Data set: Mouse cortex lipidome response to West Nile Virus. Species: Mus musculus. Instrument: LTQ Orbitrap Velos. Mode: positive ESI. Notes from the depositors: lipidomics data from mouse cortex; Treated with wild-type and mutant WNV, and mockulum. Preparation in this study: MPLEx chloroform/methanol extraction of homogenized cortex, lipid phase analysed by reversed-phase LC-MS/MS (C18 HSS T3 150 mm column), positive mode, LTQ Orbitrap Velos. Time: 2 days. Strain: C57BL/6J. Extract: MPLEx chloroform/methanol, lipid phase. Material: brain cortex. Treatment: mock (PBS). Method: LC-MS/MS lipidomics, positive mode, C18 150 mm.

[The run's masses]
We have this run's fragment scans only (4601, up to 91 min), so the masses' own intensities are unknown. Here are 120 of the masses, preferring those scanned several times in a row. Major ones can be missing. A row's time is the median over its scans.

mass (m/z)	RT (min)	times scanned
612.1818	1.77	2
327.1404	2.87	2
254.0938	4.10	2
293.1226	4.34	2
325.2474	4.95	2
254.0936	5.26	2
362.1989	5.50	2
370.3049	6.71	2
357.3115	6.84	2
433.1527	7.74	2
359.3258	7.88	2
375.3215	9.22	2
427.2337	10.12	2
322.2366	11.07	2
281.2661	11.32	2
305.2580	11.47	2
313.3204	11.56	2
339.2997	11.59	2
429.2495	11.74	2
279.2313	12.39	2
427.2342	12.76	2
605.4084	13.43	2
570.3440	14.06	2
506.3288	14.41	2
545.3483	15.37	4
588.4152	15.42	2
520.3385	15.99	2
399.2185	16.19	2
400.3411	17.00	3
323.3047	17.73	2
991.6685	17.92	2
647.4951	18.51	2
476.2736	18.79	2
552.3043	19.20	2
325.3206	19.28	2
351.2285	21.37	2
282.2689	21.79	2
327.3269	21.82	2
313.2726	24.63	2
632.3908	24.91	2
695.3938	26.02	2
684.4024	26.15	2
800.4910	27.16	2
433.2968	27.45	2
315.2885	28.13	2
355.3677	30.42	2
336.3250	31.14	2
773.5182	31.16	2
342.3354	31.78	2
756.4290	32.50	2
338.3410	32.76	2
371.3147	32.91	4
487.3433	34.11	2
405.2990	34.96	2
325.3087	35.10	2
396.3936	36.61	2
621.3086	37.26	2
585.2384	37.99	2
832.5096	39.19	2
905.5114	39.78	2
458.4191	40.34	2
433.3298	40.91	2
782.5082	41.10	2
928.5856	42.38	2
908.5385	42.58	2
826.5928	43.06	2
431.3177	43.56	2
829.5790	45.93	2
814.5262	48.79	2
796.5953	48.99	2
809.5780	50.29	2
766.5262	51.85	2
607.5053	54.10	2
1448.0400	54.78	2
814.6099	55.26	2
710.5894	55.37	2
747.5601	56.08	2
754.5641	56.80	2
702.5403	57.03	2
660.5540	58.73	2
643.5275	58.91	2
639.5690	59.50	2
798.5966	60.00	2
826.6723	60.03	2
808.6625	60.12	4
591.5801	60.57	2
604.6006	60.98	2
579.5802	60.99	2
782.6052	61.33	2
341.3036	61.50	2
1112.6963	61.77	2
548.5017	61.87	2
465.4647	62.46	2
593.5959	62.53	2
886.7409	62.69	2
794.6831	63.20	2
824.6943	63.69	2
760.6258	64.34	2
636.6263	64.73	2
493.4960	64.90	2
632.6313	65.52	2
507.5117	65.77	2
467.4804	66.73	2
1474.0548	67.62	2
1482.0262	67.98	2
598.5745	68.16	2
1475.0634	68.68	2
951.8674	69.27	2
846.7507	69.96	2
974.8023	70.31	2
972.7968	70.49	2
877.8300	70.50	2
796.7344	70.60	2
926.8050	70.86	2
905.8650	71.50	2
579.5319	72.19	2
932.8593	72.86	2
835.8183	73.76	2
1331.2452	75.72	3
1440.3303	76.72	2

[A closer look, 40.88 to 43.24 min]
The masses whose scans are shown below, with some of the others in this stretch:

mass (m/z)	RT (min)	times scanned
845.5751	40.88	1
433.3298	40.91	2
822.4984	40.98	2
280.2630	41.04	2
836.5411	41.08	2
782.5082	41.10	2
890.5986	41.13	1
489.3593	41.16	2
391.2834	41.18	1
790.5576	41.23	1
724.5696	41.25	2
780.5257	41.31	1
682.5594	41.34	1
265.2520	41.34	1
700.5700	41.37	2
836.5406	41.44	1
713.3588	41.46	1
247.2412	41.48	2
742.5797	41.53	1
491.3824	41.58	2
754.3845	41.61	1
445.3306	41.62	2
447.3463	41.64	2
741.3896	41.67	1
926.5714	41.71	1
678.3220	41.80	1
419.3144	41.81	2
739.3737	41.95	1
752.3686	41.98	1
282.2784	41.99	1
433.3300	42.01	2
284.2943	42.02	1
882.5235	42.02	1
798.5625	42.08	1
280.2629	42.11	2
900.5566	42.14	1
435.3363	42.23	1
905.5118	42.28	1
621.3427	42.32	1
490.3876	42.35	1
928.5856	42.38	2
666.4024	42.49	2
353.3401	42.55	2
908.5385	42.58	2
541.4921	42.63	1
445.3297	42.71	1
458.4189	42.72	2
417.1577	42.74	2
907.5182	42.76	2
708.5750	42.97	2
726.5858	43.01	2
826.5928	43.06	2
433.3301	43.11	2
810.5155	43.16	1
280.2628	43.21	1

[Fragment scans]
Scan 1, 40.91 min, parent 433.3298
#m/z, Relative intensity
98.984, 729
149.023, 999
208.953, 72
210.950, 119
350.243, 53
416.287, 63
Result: Ion formula probably C27H45O4+. Confidence 0.58.
Possible structures for C27H44O4 [M+H]+ (probability): 2-O-decyl 1-O-nonyl benzene-1,2-dicarboxylate, CCCCCCCCCCOC(=O)c1ccccc1C(=O)OCCCCCCCCC 0.16; none of these 0.84
Annotated peaks: 149.023 C8H5O3+

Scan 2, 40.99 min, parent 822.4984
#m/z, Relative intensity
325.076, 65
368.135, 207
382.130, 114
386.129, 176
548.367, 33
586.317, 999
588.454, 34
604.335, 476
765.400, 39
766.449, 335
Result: Likely formula C48H69N3O7 ([M+Na]+, ion C48H69N3NaO7+). This scan alone may not settle the call. Confidence 0.83.
Possible structures for C48H69N3O7 [M+Na]+ (probability): CC(C)(C)c1cc(Cn2c(=O)n(Cc3cc(C(C)(C)C)c(O)c(C(C)(C)C)c3)c(=O)n(Cc3cc(C(C)(C)C)c(O)c(C(C)(C)CO)c3)c2=O)cc(C(C)(C)C)c1O (in silico) 0.05; CC(C)(C)c1cc(Cn2c(=O)n(Cc3cc(C(C)(C)C)c(O)c(C(C)(C)C)c3)c(=O)n(C(O)c3cc(C(C)(C)C)c(O)c(C(C)(C)C)c3)c2=O)cc(C(C)(C)C)c1O (in silico) 0.03; CC(C)(C)c1cc(Cn2c(=O)n(Cc3cc(C(C)(C)C)c(O)c(C(C)(C)C)c3)c(=O)n(Cc3cc(C(C)(C)C)c(O)c(C(C)(C)C)c3O)c2=O)cc(C(C)(C)C)c1O (in silico) 0.03; none of these 0.89
Annotated peaks: 766.449 C45H63N2NaO7+•; 586.317 C36H44NO6+; 386.129 C26H16N3O+

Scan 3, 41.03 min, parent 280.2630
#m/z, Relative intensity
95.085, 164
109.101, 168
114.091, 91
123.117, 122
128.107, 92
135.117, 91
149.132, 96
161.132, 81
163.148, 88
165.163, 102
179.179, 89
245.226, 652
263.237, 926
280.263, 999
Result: The ion is C18H34NO+. Confidence 1.00.
Annotated peaks: 280.263 C18H34NO+ (precursor); 263.237 C18H31O+ (loss of NH3); 245.226 C18H29+ (loss of H2O + NH3); 179.179 C13H23+; 165.163 C12H21+; 163.148 C12H19+; 149.132 C11H17+; 135.117 C10H15+; 128.107 C7H14NO+; 123.117 C9H15+; 114.091 C6H12NO+; 109.101 C8H13+; 95.085 C7H11+

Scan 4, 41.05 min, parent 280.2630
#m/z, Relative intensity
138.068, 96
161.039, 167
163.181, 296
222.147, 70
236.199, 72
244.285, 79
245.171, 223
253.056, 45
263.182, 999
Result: The ion is C18H34NO+. This scan alone may not settle the call. Some main peaks are unassigned, so the spectrum may be mixed.

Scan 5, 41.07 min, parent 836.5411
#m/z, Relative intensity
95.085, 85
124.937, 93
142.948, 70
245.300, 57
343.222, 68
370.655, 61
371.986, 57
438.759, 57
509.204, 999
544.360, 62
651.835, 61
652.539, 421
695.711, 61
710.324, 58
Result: Ion formula probably C46H79NO10P+. This scan alone may not settle the call. Some main peaks are unassigned, so the spectrum may be mixed.

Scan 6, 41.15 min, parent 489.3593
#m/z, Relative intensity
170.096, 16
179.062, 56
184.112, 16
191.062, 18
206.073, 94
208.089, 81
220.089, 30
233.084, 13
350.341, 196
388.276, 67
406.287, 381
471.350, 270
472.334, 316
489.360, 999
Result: Mass differences fit NH3 to 472.334, H2O to 471.350. Candidate ion formulas, none certain: C30H50ClN2O+, score 0.27.

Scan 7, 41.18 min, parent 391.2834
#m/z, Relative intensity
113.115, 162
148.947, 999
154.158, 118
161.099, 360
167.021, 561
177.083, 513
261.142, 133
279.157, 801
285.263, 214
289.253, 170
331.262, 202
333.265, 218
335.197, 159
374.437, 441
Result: Ion formula probably C24H39O4+. This scan alone may not settle the call.

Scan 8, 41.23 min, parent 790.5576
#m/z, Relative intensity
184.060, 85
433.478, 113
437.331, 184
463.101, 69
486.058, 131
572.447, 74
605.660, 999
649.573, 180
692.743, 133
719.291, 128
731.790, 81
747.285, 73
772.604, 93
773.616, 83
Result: Ion formula probably C42H81NO10P+. This scan alone may not settle the call.

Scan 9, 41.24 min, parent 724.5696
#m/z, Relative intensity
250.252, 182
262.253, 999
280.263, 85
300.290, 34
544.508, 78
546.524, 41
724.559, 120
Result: A weak lead: HexCer 36:3;O2, C42H77NO8, [M+H]+. Confidence 0.64.
Annotated peaks: 546.524 C36H68NO2+; 544.508 C36H66NO2+; 280.263 C18H34NO+; 262.253 C18H32N+; 250.252 C17H32N+

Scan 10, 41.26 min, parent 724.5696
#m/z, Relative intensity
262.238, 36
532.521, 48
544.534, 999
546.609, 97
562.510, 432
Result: Ion formula probably C42H78NO8+.

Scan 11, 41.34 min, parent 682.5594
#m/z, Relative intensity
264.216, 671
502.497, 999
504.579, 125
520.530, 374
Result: A weak lead: HexCer 34:1;O2, C40H77NO8, [M+H-H2O]+. Confidence 0.70.
Annotated peaks: 502.497 C34H64NO+; 264.216 C13H30NO4+

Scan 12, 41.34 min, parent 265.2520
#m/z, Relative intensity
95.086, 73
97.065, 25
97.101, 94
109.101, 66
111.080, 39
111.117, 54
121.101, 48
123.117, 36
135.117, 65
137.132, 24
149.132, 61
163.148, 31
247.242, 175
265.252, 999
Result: The ion is C18H33O+. Confidence 1.00.
Annotated peaks: 265.252 C18H33O+ (precursor); 247.242 C18H31+ (loss of H2O); 163.148 C12H19+; 149.132 C11H17+; 137.132 C10H17+; 135.117 C10H15+; 123.117 C9H15+; 121.101 C9H13+; 111.117 C8H15+; 111.080 C7H11O+; 109.101 C8H13+; 97.101 C7H13+; 97.065 C6H9O+; 95.086 C7H11+

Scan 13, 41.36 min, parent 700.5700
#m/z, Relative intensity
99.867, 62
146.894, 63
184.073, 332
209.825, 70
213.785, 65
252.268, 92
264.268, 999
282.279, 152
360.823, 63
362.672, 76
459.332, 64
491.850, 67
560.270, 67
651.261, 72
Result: The fragments point to hexosylceramide: HexCer 18:1;O2/16:0, C40H77NO8, [M+H]+. Double-bond positions are not determined.
Annotated peaks: 459.332 C25H47O7+; 282.279 C18H36NO+; 264.268 C18H34N+; 252.268 C17H34N+

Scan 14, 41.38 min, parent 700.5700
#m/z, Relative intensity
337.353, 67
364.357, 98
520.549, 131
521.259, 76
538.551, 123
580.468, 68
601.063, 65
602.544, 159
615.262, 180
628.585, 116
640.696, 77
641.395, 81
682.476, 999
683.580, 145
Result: The ion is C40H78NO8+. This scan alone may not settle the call. Some main peaks are unassigned, so the spectrum may be mixed.

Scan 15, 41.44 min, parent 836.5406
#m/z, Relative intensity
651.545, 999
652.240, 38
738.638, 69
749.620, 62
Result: Ion formula probably C46H79NO10P+. Confidence 0.70. Likely class: Glycerophospholipids. This scan alone may not settle the call.
Annotated peaks: 651.545 C40H76O4P+

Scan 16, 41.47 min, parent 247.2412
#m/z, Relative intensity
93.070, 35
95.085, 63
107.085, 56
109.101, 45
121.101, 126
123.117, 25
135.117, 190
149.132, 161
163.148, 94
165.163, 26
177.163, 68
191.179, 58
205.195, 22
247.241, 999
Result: The ion is C18H31+. Confidence 1.00.
Annotated peaks: 247.241 C18H31+ (precursor); 205.195 C15H25+ (loss of C3H6); 191.179 C14H23+ (loss of C4H8); 177.163 C13H21+ (loss of C5H10); 165.163 C12H21+ (loss of C6H10); 163.148 C12H19+ (loss of C6H12); 149.132 C11H17+ (loss of C7H14); 135.117 C10H15+; 123.117 C9H15+; 121.101 C9H13+; 109.101 C8H13+; 107.085 C8H11+; 95.085 C7H11+; 93.070 C7H9+

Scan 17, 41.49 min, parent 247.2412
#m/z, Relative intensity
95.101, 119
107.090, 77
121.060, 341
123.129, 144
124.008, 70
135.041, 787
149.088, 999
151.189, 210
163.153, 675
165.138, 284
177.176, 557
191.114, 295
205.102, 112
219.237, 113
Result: The ion is C18H31+. This scan alone may not settle the call. Some main peaks are unassigned, so the spectrum may be mixed.

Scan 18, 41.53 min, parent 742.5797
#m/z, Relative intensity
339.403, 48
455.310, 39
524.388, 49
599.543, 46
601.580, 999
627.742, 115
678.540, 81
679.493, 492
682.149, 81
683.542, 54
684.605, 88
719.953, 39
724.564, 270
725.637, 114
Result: A weak lead: HexCer 36:1;O4, C42H81NO10, [M+H-H2O]+. Confidence 0.58.
Annotated peaks: 601.580 C40H75NO2+•

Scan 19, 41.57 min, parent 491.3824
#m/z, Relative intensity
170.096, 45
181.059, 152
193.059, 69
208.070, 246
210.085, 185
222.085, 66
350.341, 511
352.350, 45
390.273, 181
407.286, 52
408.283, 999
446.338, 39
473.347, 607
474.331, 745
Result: Ion formula probably C29H51N2O4+. This scan alone may not settle the call. Some main peaks are unassigned, so the spectrum may be mixed.

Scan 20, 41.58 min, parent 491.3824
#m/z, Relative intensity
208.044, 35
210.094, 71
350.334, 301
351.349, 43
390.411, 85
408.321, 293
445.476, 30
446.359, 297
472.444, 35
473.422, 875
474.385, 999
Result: Ion formula probably C29H51N2O4+. This scan alone may not settle the call.

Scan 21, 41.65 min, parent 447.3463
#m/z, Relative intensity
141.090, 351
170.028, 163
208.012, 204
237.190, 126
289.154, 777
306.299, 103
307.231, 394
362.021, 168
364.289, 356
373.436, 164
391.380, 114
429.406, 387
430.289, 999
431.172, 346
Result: Ion formula probably C28H47O4+. This scan alone may not settle the call. Some main peaks are unassigned, so the spectrum may be mixed.

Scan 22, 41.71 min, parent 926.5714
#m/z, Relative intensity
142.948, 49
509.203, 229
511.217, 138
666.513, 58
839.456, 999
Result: Ion formula probably C49H85NO13P+. Another ion of the same compound would help confirm this.

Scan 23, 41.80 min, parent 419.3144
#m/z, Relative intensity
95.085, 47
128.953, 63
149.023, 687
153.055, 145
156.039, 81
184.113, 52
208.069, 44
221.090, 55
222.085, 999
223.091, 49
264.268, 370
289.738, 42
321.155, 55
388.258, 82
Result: Ion formula probably C26H43O4+. This scan alone may not settle the call.

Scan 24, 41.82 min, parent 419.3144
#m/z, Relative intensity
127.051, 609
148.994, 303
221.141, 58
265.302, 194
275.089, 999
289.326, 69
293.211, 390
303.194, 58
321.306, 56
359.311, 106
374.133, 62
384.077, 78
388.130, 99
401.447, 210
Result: Ion formula probably C26H43O4+. Some main peaks are unassigned, so the spectrum may be mixed.

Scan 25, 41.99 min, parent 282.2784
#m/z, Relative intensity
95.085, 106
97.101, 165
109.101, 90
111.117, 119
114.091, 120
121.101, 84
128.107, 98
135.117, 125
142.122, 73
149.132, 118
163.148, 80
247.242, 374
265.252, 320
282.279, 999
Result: A weak lead: FA 18:1 amide, C18H35NO, [M+H]+. Confidence 0.53.
Annotated peaks: 282.279 C18H36NO+ (precursor); 265.252 C18H33O+ (loss of NH3); 247.242 C18H31+ (loss of H2O + NH3); 149.132 C11H17+; 142.122 C8H16NO+; 135.117 C10H15+; 128.107 C7H14NO+; 121.101 C9H13+; 114.091 C6H12NO+; 111.117 C8H15+; 109.101 C8H13+; 97.101 C7H13+; 95.085 C7H11+

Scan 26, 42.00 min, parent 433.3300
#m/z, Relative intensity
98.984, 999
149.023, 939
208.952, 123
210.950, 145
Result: Ion formula probably C27H45O4+. Some main peaks are unassigned, so the spectrum may be mixed.

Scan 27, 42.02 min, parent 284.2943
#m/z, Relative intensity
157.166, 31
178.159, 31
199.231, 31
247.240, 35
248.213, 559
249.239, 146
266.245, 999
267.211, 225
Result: Ion formula probably C18H38NO+. Some main peaks are unassigned, so the spectrum may be mixed.

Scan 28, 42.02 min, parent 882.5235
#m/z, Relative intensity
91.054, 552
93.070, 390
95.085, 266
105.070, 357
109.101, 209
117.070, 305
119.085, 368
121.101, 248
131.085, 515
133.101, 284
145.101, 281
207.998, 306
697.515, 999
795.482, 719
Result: Level 3: PS 44:11 | C50H76NO10P | [M+H]+.
Annotated peaks: 145.101 C11H13+; 133.101 C10H13+; 131.085 C10H11+; 121.101 C9H13+; 119.085 C9H11+; 117.070 C9H9+; 109.101 C8H13+; 105.070 C8H9+; 95.085 C7H11+; 93.070 C7H9+; 91.054 C7H7+

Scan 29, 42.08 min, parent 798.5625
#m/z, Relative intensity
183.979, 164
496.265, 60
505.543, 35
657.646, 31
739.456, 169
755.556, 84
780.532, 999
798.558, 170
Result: Ion formula probably C44H81NO9P+. This scan alone may not settle the call. Confidence 0.70.
Annotated peaks: 798.558 C44H81NO9P+ (precursor); 780.532 C44H77O9P+•; 755.556 C43H80O8P+ (loss of HNCO); 496.265 C22H43NO9P+

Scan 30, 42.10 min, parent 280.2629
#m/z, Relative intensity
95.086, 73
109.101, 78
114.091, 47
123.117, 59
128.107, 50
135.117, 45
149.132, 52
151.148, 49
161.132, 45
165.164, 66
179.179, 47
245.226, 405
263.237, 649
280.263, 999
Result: The ion is C18H34NO+. Confidence 1.00. Likely class: Fatty Acyls.
Annotated peaks: 280.263 C18H34NO+ (precursor); 263.237 C18H31O+ (loss of NH3); 245.226 C18H29+ (loss of H2O + NH3); 179.179 C13H23+; 165.164 C12H21+; 151.148 C11H19+; 149.132 C11H17+; 135.117 C10H15+; 128.107 C7H14NO+; 123.117 C9H15+; 114.091 C6H12NO+; 109.101 C8H13+; 95.086 C7H11+

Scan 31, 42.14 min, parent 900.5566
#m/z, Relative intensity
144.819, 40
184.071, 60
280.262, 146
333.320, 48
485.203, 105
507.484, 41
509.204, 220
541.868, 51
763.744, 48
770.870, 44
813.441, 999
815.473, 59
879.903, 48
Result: Ion formula probably C47H83NO13P+. Another ion of the same compound would help confirm this.

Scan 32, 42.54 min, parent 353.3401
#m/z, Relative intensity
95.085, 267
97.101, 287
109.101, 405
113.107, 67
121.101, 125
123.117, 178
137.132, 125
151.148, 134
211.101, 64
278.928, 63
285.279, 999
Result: Likely formula C23H44O2 ([M+H]+, ion C23H45O2+). Confidence 0.88.
Annotated peaks: 285.279 C18H37O2+ (loss of C5H8); 151.148 C11H19+; 137.132 C10H17+; 123.117 C9H15+; 121.101 C9H13+; 109.101 C8H13+; 97.101 C7H13+; 95.085 C7H11+

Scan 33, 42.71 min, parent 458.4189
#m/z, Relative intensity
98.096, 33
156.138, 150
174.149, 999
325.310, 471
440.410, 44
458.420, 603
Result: Likely formula C27H55NO4 ([M+H]+, ion C27H56NO4+). Confidence 0.94. Likely class: Fatty Acyls.
Possible structures for C27H55NO4 [M+H]+ (probability): CCCCCCCCCCCCCCCCCC(=O)OC(C)CN(CC(C)O)CC(C)O (in silico) 0.10; none of these 0.90
Annotated peaks: 458.420 C27H56NO4+ (precursor); 440.410 C27H54NO3+ (loss of H2O); 325.310 C21H41O2+; 174.149 C9H20NO2+; 156.138 C9H18NO+

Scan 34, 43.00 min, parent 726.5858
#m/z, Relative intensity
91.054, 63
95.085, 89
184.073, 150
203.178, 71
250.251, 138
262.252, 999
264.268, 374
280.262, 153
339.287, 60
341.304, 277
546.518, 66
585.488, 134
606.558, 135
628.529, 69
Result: HexCer 36:2;O2, C42H79NO8, [M+H]+; hexosylceramide by its class-specific fragments.
Annotated peaks: 628.529 C40H70NO4+; 341.304 C21H41O3+; 280.262 C18H34NO+; 264.268 C18H34N+; 262.252 C18H32N+; 203.178 C15H23+; 95.085 C7H11+; 91.054 C7H7+

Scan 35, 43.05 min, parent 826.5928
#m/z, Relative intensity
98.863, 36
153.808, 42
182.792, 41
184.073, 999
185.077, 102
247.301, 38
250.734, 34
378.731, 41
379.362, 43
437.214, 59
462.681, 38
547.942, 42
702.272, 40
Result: Likely formula C46H84NO9P ([M+H]+, ion C46H85NO9P+). Confidence 1.00. Likely class: Glycerophospholipids.
Annotated peaks: 184.073 C5H15NO4P+

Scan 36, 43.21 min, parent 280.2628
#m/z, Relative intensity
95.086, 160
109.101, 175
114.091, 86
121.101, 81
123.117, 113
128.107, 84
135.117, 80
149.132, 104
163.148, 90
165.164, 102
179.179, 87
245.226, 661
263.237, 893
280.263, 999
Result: The ion is C18H34NO+. Confidence 1.00.
Annotated peaks: 280.263 C18H34NO+ (precursor); 263.237 C18H31O+ (loss of NH3); 245.226 C18H29+ (loss of H2O + NH3); 179.179 C13H23+; 165.164 C12H21+; 163.148 C12H19+; 149.132 C11H17+; 135.117 C10H15+; 128.107 C7H14NO+; 123.117 C9H15+; 121.101 C9H13+; 114.091 C6H12NO+; 109.101 C8H13+; 95.086 C7H11+

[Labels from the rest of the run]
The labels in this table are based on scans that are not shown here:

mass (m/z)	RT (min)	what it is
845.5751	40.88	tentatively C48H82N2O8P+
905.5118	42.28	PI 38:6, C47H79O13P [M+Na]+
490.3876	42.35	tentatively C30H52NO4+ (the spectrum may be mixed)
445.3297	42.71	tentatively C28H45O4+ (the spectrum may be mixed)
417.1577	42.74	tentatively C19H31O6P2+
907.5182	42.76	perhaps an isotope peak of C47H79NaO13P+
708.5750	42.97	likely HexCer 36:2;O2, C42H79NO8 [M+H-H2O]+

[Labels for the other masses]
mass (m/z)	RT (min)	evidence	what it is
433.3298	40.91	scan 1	tentatively C27H45O4+
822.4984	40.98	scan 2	probably C48H69N3O7 [M+Na]+
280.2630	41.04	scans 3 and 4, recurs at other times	C18H34NO+ (perhaps background, or a peak's tail)
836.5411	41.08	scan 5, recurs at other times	tentatively C46H79NO10P+ (the spectrum may be mixed) (perhaps background, or a peak's tail)
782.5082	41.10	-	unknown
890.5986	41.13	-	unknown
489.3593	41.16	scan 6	unknown
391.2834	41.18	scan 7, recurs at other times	tentatively C24H39O4+ (perhaps background, or a peak's tail)
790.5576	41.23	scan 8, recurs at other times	tentatively C42H81NO10P+ (perhaps background, or a peak's tail)
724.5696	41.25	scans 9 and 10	tentatively HexCer 36:3;O2, C42H77NO8 [M+H]+
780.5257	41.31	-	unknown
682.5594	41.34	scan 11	tentatively HexCer 34:1;O2, C40H77NO8 [M+H-H2O]+
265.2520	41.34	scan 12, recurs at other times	C18H33O+ (perhaps background, or a peak's tail)
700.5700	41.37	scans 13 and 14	HexCer 18:1;O2/16:0, C40H77NO8 [M+H]+
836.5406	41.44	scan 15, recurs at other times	tentatively C46H79NO10P+ (perhaps background, or a peak's tail)
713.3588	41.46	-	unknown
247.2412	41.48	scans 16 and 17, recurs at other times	C18H31+ (perhaps background, or a peak's tail)
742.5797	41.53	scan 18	tentatively HexCer 36:1;O4, C42H81NO10 [M+H-H2O]+
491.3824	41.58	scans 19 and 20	tentatively C29H51N2O4+ (the spectrum may be mixed)
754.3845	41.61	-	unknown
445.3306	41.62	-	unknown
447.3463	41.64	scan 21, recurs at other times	tentatively C28H47O4+ (the spectrum may be mixed) (perhaps background, or a peak's tail)
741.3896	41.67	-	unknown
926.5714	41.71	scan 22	tentatively C49H85NO13P+
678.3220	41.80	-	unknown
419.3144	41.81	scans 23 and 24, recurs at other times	tentatively C26H43O4+ (perhaps background, or a peak's tail)
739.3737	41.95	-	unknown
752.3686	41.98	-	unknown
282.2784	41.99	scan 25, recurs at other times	tentatively FA 18:1 amide, C18H35NO [M+H]+, usually a lab contaminant (perhaps background, or a peak's tail)
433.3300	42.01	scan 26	tentatively C27H45O4+ (the spectrum may be mixed)
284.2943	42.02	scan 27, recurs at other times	tentatively C18H38NO+ (the spectrum may be mixed) (perhaps background, or a peak's tail)
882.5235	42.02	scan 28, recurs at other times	PS 44:11, C50H76NO10P [M+H]+ (perhaps background, or a peak's tail)
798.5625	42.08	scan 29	tentatively C44H81NO9P+
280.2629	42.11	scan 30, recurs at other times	C18H34NO+ (perhaps background, or a peak's tail)
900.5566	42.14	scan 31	tentatively C47H83NO13P+
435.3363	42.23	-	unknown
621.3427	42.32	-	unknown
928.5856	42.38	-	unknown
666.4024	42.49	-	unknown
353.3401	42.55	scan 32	probably C23H44O2 [M+H]+
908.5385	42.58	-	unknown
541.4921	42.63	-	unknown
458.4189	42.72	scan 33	probably C27H55NO4 [M+H]+
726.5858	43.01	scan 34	HexCer 36:2;O2, C42H79NO8 [M+H]+
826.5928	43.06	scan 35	probably C46H84NO9P [M+H]+
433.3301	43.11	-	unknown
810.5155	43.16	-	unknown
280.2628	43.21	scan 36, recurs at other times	C18H34NO+ (perhaps background, or a peak's tail)